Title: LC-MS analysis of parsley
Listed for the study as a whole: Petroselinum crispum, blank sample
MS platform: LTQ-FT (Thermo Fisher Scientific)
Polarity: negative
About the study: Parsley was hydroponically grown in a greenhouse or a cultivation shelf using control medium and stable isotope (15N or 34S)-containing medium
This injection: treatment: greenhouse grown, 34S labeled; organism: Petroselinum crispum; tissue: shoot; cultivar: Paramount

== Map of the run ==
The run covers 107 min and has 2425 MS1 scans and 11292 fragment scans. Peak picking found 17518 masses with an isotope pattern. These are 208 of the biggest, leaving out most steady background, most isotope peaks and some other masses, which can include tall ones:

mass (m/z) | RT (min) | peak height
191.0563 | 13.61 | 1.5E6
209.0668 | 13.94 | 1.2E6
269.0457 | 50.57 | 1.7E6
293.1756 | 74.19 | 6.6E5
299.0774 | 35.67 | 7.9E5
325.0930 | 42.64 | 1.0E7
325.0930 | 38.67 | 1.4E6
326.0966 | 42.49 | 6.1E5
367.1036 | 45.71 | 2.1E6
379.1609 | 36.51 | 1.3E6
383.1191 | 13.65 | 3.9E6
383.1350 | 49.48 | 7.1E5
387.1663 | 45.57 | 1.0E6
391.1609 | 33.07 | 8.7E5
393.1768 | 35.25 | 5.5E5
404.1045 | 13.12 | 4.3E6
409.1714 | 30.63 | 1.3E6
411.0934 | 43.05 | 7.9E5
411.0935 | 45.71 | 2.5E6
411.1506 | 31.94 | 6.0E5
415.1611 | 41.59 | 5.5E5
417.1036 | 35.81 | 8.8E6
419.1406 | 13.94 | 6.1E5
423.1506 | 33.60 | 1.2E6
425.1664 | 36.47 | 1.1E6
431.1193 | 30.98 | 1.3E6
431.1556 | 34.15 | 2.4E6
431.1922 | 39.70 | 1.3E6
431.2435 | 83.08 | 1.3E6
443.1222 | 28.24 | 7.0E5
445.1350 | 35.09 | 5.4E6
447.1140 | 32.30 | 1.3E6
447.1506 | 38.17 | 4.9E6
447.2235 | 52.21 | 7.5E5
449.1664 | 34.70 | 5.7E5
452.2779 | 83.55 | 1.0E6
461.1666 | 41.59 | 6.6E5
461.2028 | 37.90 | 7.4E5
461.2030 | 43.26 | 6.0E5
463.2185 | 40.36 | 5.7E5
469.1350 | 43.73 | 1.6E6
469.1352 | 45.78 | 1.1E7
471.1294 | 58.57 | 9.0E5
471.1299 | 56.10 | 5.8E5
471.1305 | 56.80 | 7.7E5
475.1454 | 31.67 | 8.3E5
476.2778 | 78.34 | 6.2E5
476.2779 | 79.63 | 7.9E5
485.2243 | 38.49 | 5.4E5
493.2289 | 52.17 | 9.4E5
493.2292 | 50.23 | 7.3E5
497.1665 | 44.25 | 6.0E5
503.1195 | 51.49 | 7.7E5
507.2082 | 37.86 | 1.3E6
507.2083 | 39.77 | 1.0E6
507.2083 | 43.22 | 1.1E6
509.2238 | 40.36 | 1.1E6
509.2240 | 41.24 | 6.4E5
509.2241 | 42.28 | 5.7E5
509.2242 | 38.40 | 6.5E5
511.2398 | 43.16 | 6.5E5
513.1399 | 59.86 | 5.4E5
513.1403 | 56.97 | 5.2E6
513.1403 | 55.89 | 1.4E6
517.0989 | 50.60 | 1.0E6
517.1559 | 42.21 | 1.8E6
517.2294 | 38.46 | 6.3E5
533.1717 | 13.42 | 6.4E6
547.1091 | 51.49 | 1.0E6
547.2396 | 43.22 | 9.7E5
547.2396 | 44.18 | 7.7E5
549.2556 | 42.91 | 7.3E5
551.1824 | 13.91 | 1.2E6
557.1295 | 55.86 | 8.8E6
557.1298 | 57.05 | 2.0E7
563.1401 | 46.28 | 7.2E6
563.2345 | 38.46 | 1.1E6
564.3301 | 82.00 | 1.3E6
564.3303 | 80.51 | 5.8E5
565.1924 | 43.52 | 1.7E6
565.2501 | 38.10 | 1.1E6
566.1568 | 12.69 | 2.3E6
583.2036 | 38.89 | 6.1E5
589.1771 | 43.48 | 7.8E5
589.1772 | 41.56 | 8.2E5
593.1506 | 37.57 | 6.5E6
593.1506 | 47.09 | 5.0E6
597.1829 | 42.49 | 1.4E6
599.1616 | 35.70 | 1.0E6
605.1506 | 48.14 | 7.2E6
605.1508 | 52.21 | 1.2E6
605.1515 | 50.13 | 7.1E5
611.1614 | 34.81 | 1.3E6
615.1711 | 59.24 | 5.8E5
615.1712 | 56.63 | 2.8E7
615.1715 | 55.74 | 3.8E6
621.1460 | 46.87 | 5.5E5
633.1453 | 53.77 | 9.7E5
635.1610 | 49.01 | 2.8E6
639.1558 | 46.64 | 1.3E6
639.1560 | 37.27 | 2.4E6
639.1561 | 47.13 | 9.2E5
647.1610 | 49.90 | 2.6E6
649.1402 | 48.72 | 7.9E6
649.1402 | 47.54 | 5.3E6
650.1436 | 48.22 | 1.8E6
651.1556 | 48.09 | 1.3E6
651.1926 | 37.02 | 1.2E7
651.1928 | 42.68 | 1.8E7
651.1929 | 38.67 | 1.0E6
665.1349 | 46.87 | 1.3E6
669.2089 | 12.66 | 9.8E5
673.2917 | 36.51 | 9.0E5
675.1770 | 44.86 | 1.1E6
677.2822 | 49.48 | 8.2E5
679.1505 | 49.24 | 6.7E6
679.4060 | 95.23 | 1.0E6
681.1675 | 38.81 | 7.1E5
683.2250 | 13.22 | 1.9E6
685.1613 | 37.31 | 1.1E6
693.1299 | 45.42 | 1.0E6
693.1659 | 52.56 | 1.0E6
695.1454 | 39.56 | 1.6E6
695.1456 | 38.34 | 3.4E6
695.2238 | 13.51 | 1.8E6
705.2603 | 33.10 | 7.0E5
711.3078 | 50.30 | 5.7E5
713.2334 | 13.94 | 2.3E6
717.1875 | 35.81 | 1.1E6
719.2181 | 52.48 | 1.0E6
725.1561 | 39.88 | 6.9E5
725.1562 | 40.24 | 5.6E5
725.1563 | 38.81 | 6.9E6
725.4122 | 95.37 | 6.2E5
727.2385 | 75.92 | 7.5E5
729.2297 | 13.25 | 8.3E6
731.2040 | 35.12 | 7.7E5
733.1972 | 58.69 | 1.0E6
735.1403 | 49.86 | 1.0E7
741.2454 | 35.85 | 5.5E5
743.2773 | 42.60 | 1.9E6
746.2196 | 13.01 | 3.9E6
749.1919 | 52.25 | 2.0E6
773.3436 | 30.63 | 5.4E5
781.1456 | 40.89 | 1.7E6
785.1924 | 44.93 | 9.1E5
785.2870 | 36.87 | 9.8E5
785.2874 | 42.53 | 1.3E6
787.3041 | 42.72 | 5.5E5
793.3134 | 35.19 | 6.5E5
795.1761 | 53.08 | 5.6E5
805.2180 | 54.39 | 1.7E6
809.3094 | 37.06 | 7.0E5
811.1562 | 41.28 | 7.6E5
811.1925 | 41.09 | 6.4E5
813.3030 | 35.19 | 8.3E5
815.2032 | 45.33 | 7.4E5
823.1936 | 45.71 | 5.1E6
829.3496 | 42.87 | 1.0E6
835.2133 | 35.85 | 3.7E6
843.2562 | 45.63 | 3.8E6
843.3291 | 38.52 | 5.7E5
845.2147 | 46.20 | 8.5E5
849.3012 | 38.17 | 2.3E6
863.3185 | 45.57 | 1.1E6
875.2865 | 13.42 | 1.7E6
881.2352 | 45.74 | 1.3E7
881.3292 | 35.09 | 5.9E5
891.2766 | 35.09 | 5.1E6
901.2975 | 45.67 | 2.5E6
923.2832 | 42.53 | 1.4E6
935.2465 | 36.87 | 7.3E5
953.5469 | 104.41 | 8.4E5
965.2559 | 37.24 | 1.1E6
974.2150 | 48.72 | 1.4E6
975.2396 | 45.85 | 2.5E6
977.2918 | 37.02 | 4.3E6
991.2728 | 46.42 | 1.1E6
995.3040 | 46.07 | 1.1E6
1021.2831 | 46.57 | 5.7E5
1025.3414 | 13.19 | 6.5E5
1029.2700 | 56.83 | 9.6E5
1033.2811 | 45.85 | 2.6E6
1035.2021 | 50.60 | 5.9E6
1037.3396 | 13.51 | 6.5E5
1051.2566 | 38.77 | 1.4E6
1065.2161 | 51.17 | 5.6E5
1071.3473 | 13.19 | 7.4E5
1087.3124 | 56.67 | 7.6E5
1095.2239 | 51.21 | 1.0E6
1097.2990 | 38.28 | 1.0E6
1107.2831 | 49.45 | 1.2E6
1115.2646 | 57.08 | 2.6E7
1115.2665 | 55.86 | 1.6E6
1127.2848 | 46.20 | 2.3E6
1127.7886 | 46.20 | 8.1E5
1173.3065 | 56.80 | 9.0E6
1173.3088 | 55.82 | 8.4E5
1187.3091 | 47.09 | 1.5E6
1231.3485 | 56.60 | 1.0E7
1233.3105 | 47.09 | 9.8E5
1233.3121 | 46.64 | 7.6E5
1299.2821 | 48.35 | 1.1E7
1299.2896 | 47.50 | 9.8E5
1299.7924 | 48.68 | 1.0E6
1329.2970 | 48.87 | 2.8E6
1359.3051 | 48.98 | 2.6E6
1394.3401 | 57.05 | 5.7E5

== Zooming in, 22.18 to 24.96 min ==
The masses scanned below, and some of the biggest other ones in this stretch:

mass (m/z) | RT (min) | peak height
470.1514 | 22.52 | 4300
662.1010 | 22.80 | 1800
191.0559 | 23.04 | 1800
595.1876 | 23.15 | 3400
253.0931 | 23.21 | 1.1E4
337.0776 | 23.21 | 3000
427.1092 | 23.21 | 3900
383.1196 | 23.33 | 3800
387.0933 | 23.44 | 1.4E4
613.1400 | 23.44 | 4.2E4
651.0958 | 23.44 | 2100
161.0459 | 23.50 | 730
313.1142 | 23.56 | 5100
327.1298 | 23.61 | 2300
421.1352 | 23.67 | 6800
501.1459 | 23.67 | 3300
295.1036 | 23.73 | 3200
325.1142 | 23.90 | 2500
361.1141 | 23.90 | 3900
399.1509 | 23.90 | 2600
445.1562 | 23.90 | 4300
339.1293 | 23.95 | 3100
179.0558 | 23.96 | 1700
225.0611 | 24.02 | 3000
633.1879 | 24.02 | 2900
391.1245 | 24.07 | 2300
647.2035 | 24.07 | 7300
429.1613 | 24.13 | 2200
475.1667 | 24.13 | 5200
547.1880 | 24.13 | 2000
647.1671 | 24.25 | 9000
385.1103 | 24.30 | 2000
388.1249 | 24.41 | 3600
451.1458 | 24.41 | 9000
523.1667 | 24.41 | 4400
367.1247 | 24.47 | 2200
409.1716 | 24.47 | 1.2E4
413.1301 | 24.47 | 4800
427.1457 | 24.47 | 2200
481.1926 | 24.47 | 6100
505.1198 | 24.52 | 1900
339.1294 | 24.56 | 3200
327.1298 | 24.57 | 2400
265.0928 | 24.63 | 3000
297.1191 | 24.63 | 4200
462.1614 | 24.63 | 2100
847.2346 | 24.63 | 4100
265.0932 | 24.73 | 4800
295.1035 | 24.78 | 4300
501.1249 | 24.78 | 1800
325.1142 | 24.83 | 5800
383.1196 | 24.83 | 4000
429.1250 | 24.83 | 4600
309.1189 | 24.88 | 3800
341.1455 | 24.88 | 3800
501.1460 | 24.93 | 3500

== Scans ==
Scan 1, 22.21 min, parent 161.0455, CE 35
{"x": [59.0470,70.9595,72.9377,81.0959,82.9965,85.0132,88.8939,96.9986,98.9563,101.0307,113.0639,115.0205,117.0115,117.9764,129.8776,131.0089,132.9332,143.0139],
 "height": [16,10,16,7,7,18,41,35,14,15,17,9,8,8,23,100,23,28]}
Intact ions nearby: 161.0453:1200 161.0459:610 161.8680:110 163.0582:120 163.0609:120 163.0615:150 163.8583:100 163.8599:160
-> Best ion formula, uncertain: C6H9O5-. Some main peaks are unassigned, so the spectrum may be mixed.

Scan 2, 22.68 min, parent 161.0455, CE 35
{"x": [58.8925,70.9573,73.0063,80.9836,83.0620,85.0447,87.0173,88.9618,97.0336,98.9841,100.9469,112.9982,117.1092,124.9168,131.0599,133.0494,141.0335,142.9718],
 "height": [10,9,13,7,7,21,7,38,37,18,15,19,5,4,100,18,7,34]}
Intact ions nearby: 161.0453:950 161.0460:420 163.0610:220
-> Best ion formula, uncertain: C6H9O5-. This ion alone may not settle the call. Some main peaks are unassigned, so the spectrum may be mixed.

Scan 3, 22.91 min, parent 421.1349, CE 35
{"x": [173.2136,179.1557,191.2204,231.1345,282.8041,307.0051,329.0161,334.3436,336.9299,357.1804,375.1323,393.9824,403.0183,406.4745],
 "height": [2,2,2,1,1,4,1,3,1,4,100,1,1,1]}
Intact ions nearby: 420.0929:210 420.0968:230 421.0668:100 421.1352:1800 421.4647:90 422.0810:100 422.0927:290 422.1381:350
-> Best ion formula, uncertain: C17H25O12-.

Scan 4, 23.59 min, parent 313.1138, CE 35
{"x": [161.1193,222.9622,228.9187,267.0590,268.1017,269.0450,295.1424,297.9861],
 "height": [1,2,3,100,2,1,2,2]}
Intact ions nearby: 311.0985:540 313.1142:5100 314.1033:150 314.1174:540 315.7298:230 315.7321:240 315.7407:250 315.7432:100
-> Best ion formula, uncertain: C11H21O10-. This ion alone may not settle the call. Some main peaks are unassigned, so the spectrum may be mixed.

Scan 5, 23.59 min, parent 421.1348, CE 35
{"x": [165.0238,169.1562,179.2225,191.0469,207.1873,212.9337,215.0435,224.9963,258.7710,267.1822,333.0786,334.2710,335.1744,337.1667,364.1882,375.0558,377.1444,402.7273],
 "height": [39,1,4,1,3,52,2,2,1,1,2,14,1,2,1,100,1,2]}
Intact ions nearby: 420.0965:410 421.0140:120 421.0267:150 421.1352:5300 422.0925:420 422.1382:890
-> Ion formula C17H25O12-; adduct and structure open. This scan alone may not settle the call. Some main peaks are unassigned, so the spectrum may be mixed.

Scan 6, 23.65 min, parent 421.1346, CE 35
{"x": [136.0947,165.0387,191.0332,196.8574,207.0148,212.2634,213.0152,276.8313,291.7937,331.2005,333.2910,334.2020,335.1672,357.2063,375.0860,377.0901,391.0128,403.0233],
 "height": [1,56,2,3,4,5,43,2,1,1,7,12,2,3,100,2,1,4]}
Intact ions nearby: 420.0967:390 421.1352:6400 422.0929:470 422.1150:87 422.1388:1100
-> Ion formula C17H25O12-; adduct and structure open. This scan alone may not settle the call. Some main peaks are unassigned, so the spectrum may be mixed.

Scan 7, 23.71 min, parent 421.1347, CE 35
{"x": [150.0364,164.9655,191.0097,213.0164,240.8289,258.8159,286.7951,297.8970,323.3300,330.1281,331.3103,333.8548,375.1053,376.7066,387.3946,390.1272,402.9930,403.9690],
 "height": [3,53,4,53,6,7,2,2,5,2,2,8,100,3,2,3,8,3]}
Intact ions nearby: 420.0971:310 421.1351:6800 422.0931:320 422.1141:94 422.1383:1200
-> Ion formula C17H25O12-; adduct and structure open. This scan alone may not settle the call. Some main peaks are unassigned, so the spectrum may be mixed.

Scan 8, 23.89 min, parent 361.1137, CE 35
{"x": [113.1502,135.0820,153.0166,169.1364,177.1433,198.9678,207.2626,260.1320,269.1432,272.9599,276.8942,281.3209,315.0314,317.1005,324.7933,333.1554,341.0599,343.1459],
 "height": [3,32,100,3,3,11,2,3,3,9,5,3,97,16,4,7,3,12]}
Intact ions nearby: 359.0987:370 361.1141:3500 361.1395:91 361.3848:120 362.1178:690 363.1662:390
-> Best ion formula, uncertain: C15H21O10-. This ion alone may not settle the call. Some main peaks are unassigned, so the spectrum may be mixed.

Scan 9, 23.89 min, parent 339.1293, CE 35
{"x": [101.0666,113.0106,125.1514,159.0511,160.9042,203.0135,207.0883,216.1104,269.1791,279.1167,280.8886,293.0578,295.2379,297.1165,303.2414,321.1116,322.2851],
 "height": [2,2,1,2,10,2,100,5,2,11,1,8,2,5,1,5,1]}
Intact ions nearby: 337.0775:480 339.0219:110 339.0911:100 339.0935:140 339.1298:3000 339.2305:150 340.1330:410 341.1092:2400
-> Best ion formula, uncertain: C13H23O10-. Confidence 0.55.
Assigned peaks: 207.0883 C8H15O6- (C5H8O4 lost)

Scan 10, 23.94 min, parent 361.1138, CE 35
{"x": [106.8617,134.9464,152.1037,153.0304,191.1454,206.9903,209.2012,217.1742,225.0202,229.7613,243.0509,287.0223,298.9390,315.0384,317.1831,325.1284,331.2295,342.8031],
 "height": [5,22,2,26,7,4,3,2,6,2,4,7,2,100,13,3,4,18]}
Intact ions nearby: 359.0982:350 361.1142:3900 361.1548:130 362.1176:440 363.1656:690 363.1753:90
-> Best ion formula, uncertain: C15H21O10-. This ion alone may not settle the call. Some main peaks are unassigned, so the spectrum may be mixed.

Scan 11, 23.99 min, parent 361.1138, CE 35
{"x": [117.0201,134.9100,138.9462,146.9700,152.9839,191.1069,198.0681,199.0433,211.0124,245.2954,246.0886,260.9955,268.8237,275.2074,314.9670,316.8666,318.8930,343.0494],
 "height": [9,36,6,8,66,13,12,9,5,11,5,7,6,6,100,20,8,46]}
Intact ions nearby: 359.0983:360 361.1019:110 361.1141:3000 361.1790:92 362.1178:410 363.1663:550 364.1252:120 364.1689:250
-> Best ion formula, uncertain: C15H21O10-. This ion alone may not settle the call. Some main peaks are unassigned, so the spectrum may be mixed.

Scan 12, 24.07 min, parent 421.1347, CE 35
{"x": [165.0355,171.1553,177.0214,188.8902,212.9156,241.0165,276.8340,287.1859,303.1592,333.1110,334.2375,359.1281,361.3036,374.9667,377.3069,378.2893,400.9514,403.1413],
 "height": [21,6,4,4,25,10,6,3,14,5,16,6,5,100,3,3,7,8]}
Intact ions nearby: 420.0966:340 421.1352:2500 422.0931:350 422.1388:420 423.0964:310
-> Ion formula C17H25O12-; adduct and structure open. This scan alone may not settle the call. Some main peaks are unassigned, so the spectrum may be mixed.

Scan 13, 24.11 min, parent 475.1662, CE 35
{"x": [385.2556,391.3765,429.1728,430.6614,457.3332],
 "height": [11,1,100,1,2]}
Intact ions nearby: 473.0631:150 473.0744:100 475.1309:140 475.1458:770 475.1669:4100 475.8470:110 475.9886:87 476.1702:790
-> Ranked ion formulas (unconfirmed): C30H23N2O4- 0.39.

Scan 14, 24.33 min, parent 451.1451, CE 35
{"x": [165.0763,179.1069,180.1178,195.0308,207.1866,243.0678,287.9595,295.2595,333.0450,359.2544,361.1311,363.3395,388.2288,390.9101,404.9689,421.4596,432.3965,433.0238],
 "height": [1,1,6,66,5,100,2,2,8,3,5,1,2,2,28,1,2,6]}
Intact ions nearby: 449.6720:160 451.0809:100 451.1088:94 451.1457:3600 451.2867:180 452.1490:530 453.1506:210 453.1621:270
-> Ranked ion formulas (unconfirmed): C23H23N4O4S- 0.22.

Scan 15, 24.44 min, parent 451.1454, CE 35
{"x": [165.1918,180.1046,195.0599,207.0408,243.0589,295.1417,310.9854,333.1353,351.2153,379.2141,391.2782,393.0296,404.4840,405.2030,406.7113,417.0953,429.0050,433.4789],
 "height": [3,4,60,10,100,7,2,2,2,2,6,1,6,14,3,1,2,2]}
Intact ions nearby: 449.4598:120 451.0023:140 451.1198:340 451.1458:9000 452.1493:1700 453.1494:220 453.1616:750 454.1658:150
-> Ranked ion formulas (unconfirmed): C23H23N4O4S- 0.09.

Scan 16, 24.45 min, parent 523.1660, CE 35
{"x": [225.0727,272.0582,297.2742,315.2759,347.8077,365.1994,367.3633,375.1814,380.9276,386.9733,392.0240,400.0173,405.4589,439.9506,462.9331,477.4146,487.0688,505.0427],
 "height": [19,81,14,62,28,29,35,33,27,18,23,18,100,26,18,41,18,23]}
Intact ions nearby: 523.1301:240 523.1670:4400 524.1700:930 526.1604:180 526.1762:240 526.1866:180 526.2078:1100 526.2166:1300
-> Best ion formula, uncertain: C19H30F3O13-. This ion alone may not settle the call. Some main peaks are unassigned, so the spectrum may be mixed.

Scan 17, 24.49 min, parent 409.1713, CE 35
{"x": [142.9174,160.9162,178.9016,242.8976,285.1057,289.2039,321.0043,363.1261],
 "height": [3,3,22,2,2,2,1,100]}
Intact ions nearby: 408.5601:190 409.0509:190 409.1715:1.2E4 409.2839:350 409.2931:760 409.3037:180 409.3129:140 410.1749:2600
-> Ion formula C17H29O11-; adduct and structure open. This scan alone may not settle the call.

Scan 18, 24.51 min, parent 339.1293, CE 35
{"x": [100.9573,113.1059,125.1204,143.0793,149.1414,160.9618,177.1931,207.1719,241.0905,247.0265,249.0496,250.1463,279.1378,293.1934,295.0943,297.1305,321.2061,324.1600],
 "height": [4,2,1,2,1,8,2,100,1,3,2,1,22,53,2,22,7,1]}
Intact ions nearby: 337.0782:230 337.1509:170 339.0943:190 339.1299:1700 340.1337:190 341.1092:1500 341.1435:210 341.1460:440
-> Best ion formula, uncertain: C13H23O10-. This scan alone may not settle the call. Some main peaks are unassigned, so the spectrum may be mixed.

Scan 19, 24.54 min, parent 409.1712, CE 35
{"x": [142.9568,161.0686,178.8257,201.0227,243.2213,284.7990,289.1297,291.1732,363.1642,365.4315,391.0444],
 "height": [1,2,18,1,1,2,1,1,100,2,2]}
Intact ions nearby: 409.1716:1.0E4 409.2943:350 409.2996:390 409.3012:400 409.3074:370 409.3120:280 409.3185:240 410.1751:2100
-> Ion formula C17H29O11-; adduct and structure open. This scan alone may not settle the call.

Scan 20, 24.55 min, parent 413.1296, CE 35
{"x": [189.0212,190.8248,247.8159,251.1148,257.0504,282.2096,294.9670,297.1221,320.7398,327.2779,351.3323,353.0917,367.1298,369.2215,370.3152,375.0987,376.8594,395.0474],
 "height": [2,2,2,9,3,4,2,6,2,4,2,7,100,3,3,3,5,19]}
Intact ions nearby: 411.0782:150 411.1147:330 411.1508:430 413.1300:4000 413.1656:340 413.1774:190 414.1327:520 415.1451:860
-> Best ion formula, uncertain: C15H25O13-.

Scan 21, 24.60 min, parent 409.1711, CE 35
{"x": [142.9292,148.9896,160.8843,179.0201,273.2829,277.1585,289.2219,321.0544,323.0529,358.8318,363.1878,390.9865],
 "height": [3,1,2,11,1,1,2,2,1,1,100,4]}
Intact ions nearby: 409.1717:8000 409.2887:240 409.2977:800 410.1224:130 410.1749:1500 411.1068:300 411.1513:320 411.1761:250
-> Best ion formula, uncertain: C17H29O11-. This scan alone may not settle the call. Some main peaks are unassigned, so the spectrum may be mixed.

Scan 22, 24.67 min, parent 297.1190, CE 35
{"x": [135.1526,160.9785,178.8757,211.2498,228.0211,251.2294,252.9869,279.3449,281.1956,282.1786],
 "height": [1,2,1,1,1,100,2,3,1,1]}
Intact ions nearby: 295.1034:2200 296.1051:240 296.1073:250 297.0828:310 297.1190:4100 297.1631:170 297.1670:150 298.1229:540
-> Best ion formula, uncertain: C11H21O9-. This scan alone may not settle the call. Some main peaks are unassigned, so the spectrum may be mixed.

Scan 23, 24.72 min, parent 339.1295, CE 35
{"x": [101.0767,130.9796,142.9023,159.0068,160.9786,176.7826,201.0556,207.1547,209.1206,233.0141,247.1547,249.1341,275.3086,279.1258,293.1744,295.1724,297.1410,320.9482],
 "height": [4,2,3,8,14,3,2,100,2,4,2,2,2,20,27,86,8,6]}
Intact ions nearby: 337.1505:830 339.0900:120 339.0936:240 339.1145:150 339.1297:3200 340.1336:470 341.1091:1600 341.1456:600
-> Best ion formula, uncertain: C13H23O10-. This scan alone may not settle the call. Some main peaks are unassigned, so the spectrum may be mixed.

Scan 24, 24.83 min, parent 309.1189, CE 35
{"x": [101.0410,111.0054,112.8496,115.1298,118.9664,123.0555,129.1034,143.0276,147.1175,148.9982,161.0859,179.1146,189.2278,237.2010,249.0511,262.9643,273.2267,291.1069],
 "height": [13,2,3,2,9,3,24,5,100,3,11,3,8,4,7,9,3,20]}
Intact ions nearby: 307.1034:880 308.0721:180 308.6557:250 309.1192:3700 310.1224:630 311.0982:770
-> Best ion formula, uncertain: C12H21O9-. This scan alone may not settle the call. Confidence 0.77.

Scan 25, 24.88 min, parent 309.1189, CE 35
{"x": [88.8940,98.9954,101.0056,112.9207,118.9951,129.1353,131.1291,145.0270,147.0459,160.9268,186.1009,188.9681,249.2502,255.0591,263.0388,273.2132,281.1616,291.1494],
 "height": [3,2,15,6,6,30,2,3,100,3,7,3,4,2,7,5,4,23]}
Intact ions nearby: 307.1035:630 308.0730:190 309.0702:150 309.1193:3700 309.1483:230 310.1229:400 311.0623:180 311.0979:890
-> Best ion formula, uncertain: C12H21O9-. This scan alone may not settle the call. Confidence 0.77.
Assigned peaks: 147.0459 C9H7O2-

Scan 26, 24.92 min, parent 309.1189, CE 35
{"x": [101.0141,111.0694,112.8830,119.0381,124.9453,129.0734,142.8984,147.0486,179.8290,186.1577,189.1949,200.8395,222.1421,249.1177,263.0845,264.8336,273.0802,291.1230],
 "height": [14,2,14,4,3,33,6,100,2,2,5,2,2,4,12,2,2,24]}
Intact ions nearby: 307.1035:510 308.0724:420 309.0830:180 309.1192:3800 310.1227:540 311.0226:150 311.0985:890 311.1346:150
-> Best ion formula, uncertain: C12H21O9-. This scan alone may not settle the call. Some main peaks are unassigned, so the spectrum may be mixed.

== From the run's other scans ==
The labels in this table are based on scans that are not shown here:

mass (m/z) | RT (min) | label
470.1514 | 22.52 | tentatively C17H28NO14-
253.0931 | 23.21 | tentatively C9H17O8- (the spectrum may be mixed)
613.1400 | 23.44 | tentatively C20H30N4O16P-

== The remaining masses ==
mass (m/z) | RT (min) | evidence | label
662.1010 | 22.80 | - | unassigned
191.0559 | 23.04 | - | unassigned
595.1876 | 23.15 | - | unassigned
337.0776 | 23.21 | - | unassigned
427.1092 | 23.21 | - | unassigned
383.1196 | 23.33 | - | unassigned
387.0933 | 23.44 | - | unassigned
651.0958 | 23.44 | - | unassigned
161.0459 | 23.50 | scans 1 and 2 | tentatively C6H9O5- (the spectrum may be mixed)
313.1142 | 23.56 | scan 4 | tentatively C11H21O10- (the spectrum may be mixed)
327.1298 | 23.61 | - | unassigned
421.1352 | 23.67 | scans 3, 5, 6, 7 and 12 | tentatively C17H25O12-
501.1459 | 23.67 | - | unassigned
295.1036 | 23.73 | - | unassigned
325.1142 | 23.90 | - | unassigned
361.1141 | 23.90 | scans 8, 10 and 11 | tentatively C15H21O10- (the spectrum may be mixed)
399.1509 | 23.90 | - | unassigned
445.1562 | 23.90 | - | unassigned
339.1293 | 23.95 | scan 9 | tentatively C13H23O10-
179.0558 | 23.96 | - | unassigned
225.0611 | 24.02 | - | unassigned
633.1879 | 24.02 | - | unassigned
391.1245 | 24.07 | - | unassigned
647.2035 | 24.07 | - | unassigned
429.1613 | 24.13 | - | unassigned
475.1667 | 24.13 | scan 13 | unassigned
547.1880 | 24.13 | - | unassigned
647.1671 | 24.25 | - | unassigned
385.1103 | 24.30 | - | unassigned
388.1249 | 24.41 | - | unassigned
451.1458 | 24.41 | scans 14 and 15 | unassigned
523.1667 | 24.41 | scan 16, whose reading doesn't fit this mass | unassigned
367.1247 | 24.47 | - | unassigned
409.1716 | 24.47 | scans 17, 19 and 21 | probably C17H29O11-
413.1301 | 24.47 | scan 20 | tentatively C15H25O13-
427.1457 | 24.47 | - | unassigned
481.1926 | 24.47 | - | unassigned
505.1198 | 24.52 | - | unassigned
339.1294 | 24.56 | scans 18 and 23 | tentatively C13H23O10- (the spectrum may be mixed)
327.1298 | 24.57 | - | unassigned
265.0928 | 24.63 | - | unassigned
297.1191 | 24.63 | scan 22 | tentatively C11H21O9- (the spectrum may be mixed)
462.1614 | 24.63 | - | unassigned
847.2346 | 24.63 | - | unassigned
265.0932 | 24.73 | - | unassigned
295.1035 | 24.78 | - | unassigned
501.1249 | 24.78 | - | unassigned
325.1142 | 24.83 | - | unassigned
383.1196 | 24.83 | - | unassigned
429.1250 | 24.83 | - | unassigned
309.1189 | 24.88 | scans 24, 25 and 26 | tentatively C12H21O9-
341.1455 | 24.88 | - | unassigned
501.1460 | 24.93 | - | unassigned